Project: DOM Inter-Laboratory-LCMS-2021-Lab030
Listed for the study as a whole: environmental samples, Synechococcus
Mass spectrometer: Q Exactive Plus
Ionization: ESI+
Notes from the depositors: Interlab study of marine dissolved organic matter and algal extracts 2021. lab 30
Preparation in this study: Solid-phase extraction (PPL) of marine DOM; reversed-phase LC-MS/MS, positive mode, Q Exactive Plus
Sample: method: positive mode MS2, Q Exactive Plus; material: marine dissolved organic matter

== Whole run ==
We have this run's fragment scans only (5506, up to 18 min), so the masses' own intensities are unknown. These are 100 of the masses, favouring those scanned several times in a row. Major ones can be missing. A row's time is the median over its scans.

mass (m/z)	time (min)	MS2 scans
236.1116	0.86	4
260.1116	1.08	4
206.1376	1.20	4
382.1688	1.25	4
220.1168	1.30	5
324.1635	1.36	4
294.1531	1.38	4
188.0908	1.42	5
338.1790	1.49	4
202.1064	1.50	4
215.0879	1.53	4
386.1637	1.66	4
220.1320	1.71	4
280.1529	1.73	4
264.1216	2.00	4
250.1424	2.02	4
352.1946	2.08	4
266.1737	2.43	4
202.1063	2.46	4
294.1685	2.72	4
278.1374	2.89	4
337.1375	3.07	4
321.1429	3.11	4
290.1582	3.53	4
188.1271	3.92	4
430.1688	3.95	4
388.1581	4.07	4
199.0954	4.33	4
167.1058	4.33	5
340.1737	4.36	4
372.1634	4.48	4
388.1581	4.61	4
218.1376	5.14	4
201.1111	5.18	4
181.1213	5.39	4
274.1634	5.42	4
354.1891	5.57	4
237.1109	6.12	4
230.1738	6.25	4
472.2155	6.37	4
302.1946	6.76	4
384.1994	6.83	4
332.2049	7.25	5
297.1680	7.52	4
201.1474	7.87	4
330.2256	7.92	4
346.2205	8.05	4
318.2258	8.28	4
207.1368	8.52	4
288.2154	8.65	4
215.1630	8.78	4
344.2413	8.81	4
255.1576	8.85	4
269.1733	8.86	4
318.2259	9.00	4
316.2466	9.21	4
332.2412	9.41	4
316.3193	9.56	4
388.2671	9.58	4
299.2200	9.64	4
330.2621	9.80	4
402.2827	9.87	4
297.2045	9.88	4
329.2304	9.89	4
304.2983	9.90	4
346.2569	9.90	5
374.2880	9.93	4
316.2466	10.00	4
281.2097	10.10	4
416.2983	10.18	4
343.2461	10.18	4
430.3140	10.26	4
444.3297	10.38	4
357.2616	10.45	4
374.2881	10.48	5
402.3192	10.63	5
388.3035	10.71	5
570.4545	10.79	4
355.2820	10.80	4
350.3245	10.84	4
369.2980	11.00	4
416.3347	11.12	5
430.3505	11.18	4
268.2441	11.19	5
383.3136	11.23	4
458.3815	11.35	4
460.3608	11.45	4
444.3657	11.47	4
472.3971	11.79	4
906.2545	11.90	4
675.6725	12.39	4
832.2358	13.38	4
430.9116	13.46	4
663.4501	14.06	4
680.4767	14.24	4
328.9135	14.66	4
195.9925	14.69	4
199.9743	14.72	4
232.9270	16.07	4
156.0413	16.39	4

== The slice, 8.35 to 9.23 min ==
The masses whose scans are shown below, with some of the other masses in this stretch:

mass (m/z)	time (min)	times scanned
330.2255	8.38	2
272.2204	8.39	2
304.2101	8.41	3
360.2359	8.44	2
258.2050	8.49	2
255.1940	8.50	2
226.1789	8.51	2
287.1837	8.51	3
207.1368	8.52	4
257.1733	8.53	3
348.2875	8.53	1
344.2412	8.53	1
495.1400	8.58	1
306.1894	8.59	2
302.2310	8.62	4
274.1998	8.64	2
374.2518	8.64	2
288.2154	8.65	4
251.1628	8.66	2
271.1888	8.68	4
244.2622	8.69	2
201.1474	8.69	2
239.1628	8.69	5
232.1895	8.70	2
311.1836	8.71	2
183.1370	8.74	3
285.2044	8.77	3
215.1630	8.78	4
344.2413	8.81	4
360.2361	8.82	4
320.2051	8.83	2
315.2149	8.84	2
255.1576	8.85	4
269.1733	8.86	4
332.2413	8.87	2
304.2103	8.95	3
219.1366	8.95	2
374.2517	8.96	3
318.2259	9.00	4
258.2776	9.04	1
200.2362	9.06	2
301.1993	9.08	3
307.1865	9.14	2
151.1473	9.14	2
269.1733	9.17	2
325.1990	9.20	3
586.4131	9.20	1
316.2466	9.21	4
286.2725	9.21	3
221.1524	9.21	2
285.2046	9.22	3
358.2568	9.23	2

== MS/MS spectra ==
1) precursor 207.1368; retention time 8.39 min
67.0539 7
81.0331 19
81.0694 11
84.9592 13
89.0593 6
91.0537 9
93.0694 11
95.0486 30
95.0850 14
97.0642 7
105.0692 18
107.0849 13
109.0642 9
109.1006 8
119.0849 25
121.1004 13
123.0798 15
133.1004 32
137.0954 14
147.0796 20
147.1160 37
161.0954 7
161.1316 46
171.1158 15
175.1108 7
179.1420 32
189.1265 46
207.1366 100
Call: Ion formula C13H19O2+; adduct and structure open. Estimated probability 1.00.

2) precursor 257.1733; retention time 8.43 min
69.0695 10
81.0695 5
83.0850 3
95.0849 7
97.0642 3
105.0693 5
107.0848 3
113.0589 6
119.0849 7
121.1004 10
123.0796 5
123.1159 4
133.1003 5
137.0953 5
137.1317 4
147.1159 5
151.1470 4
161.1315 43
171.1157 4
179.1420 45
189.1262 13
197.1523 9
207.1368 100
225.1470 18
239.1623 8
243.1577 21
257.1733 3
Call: Ion formula C14H25O4+; adduct and structure open. Estimated probability 1.00.

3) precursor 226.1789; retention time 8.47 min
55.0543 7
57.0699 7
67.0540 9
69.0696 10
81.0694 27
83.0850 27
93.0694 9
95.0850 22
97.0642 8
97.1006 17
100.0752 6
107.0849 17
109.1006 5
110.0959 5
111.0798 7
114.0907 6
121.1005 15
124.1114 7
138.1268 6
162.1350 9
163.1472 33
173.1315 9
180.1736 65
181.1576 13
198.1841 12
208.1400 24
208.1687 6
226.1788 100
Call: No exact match. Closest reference: FA 13:1;O2 ([M+H-H2O]+ 227.1642), shifted by -0.9840 (+HN -O). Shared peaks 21, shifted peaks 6. That gives C13H24NO2+. The link is tentative.

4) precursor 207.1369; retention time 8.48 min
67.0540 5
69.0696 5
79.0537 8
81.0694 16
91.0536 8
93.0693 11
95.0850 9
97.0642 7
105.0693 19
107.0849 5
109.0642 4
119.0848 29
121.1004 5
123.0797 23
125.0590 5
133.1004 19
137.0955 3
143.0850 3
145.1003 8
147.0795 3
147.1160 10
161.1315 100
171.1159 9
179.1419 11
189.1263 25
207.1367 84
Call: Ion formula C13H19O2+; adduct and structure open. Estimated probability 1.00.

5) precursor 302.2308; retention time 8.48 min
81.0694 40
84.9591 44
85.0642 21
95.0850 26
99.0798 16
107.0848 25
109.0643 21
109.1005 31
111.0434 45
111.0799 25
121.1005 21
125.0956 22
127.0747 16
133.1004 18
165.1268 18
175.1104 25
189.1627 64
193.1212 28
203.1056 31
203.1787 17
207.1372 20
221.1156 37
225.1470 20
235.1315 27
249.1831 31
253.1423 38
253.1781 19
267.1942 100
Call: C16H32NO4+; most likely C16H28O4 as [M+NH4]+. No structure assigned. Estimated probability 0.95.

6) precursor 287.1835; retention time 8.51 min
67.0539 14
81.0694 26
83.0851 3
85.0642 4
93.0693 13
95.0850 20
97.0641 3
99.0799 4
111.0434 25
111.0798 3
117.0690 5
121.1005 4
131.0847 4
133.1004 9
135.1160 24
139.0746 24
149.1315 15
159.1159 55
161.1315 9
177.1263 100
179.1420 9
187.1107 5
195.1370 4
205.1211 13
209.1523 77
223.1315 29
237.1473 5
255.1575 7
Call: C15H27O5+; most likely C15H26O5 as [M+H]+. No structure assigned. Estimated probability 0.96.

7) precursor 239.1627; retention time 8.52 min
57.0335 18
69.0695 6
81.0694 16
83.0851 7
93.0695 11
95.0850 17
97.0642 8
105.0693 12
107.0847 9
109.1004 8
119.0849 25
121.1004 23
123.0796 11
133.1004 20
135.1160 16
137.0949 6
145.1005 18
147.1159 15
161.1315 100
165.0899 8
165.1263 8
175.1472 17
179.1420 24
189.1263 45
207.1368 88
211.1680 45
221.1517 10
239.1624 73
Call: Ion formula C14H23O3+; adduct and structure open. Estimated probability 1.00.

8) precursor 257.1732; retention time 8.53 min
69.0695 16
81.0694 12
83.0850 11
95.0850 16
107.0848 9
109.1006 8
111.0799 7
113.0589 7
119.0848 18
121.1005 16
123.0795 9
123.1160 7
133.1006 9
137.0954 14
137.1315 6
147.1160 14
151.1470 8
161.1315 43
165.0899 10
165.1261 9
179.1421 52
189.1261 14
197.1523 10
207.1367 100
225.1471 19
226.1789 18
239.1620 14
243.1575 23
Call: Ion formula C14H25O4+; adduct and structure open. Estimated probability 1.00.

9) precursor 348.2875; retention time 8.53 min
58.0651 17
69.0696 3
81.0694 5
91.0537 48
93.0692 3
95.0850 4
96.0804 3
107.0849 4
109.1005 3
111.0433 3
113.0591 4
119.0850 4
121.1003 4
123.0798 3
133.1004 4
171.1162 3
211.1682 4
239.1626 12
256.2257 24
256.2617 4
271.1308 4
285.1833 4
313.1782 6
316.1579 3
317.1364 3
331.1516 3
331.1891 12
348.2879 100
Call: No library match. Formula candidates: C22H38NO2+ 0.45. Small ions: 121.1003 C9H13+, 95.0850 C7H11+, 91.0537 C7H7+, 81.0694 C6H9+, 58.0651 C3H8N+.

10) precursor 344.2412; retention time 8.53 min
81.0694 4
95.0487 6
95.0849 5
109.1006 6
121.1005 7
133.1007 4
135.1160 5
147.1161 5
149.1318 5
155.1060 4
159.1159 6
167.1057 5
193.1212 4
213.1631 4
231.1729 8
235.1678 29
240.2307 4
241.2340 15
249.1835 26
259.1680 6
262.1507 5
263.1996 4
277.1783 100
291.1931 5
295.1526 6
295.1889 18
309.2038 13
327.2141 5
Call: C18H34NO5+; most likely C18H30O5 as [M+NH4]+. No structure assigned. Estimated probability 0.98.

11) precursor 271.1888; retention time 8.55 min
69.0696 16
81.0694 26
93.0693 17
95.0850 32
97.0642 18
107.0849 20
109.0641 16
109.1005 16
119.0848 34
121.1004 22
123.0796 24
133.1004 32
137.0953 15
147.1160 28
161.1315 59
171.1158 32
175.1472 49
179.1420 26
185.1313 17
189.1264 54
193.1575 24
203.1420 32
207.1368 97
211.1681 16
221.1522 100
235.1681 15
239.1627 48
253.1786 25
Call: C15H27O4+; most likely C15H26O4 as [M+H]+. No structure assigned. Estimated probability 0.87.

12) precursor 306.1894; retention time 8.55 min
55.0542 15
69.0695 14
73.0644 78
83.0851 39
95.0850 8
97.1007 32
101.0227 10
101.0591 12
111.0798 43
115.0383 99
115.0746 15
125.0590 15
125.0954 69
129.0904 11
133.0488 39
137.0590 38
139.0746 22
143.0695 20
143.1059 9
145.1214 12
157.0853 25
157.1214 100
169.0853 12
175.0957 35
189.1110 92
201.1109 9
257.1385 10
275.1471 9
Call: C14H28NO6+; most likely C14H24O6 as [M+NH4]+. No structure assigned. Estimated probability 0.87.

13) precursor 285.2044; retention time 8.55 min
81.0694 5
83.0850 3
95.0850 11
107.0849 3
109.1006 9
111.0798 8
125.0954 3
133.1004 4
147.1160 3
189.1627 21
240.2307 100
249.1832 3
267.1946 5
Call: C16H29O4+; most likely C16H28O4 as [M+H]+. No structure assigned. Much of the strong signal is not assigned to this ion.

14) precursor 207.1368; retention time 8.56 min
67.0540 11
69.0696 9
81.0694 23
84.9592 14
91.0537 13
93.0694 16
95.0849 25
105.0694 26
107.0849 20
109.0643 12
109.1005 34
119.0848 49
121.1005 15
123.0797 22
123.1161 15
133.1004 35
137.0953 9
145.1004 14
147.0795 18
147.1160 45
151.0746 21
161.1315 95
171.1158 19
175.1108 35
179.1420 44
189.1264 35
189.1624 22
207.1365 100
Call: Ion formula C13H19O2+; adduct and structure open. Estimated probability 1.00.

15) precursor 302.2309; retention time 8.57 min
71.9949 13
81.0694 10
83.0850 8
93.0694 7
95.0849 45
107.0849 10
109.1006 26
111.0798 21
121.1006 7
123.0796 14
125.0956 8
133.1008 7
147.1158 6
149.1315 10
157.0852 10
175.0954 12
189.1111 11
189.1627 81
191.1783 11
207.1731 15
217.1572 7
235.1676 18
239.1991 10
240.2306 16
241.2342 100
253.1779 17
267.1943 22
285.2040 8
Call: C16H32NO4+; most likely C16H28O4 as [M+NH4]+. No structure assigned. Estimated probability 0.94.

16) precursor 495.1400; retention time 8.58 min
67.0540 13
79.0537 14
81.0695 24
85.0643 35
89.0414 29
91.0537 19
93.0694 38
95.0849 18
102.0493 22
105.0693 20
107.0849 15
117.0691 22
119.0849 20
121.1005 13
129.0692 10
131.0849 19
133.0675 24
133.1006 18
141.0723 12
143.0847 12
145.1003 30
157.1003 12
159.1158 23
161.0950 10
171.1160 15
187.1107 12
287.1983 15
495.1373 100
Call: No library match. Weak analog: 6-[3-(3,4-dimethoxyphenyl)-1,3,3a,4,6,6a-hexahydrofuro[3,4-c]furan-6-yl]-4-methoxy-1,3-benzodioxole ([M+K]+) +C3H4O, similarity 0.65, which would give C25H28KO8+. Formula candidates: C22H27N2O9S+ 0.14. Small ions: 159.1158 C12H15+, 145.1003 C11H13+, 93.0694 C7H9+, 85.0643 C5H9O+, 81.0695 C6H9+.

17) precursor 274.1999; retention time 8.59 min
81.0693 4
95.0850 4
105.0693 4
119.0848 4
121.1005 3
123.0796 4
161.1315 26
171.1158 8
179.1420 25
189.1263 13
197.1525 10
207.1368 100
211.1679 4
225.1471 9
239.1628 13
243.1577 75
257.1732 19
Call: Ion formula C14H28NO4+; adduct and structure open. Estimated probability 1.00.

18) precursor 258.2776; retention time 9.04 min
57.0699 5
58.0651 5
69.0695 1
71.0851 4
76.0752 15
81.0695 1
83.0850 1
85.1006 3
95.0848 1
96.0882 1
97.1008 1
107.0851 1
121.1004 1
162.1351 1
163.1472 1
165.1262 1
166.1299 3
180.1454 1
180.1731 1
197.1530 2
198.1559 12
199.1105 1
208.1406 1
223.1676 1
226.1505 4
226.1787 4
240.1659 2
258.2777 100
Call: C16H36NO+; most likely C16H35NO as [M+H]+. No structure assigned. Estimated probability 0.84.

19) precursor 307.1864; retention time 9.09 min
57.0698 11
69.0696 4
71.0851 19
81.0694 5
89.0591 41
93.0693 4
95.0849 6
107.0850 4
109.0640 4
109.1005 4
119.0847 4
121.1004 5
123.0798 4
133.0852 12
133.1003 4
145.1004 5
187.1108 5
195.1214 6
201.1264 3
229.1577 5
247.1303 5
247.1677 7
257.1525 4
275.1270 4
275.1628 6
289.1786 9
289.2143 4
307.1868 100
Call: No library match. Formula candidates: C16H28NaO4+ 0.21. Small ions: 133.0852 C6H13O3+, 95.0849 C7H11+, 89.0591 C4H9O2+, 71.0851 C5H11+, 57.0698 C4H9+.

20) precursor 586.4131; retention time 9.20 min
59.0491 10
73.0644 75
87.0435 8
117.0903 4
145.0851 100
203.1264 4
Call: C28H60NO11+; most likely C28H56O11 as [M+NH4]+. No structure assigned. Estimated probability 0.75.

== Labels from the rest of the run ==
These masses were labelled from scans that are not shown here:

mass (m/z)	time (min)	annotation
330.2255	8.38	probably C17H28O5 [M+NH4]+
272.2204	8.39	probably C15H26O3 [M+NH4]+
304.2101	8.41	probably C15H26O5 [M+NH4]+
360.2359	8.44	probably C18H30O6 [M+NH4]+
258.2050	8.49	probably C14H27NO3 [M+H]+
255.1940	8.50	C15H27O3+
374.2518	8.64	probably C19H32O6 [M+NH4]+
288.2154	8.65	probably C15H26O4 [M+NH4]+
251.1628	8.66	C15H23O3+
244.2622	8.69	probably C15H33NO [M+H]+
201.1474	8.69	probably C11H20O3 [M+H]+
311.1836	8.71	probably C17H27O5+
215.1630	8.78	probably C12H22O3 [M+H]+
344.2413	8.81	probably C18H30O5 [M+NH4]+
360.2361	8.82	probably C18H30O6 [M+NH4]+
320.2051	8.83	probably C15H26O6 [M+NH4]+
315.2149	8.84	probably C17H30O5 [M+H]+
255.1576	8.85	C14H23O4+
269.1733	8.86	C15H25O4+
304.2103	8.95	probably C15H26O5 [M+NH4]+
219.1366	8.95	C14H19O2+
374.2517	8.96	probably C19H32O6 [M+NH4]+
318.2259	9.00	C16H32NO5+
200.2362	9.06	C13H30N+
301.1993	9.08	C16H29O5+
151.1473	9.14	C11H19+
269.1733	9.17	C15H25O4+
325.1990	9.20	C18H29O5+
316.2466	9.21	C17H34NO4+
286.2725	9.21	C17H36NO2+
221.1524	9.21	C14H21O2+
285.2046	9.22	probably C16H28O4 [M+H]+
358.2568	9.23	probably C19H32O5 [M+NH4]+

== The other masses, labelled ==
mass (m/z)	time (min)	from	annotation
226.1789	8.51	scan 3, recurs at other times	C13H24NO2+ (perhaps background, or a peak's tail)
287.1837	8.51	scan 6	probably C15H26O5 [M+H]+
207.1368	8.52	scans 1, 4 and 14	C13H19O2+
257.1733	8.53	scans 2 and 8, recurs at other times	C14H25O4+ (perhaps background, or a peak's tail)
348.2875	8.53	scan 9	unassigned
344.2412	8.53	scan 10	probably C18H30O5 [M+NH4]+
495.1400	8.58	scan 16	unassigned
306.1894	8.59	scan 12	probably C14H24O6 [M+NH4]+
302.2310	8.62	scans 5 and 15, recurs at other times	probably C16H28O4 [M+NH4]+ (perhaps background, or a peak's tail)
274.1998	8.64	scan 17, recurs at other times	C14H28NO4+ (perhaps background, or a peak's tail)
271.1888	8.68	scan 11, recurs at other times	probably C15H26O4 [M+H]+ (perhaps background, or a peak's tail)
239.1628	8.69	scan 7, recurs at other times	C14H23O3+ (perhaps background, or a peak's tail)
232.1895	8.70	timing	probably [M+NH4]+ of the molecule that gives 215.1630 (C12H22O3)
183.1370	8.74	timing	probably [M+H-H2O]+ of the molecule that gives 201.1474 (C11H20O3)
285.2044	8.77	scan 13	probably C16H28O4 [M+H]+ (the spectrum may be mixed)
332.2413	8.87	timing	probably [M+NH4]+ of the molecule that gives 315.2149 (C17H30O5)
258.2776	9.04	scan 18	probably C16H35NO [M+H]+
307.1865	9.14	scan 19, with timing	probably [M+Na]+ of the molecule that gives 285.2046 (C16H28O4)
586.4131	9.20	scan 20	probably C28H56O11 [M+NH4]+

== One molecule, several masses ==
- At 8.69 min, 2 masses probably come from one molecule, C11H20O3: 201.1474 [M+H]+ and 183.1370 [M+H-H2O]+.
- At 8.78 min, 2 masses probably come from one molecule, C12H22O3: 215.1630 [M+H]+ and 232.1895 [M+NH4]+.
- At 8.84 min, 2 masses probably come from one molecule, C17H30O5: 315.2149 [M+H]+ and 332.2413 [M+NH4]+.
- At 9.22 min, 2 masses probably come from one molecule, C16H28O4: 285.2046 [M+H]+ and 307.1865 [M+Na]+.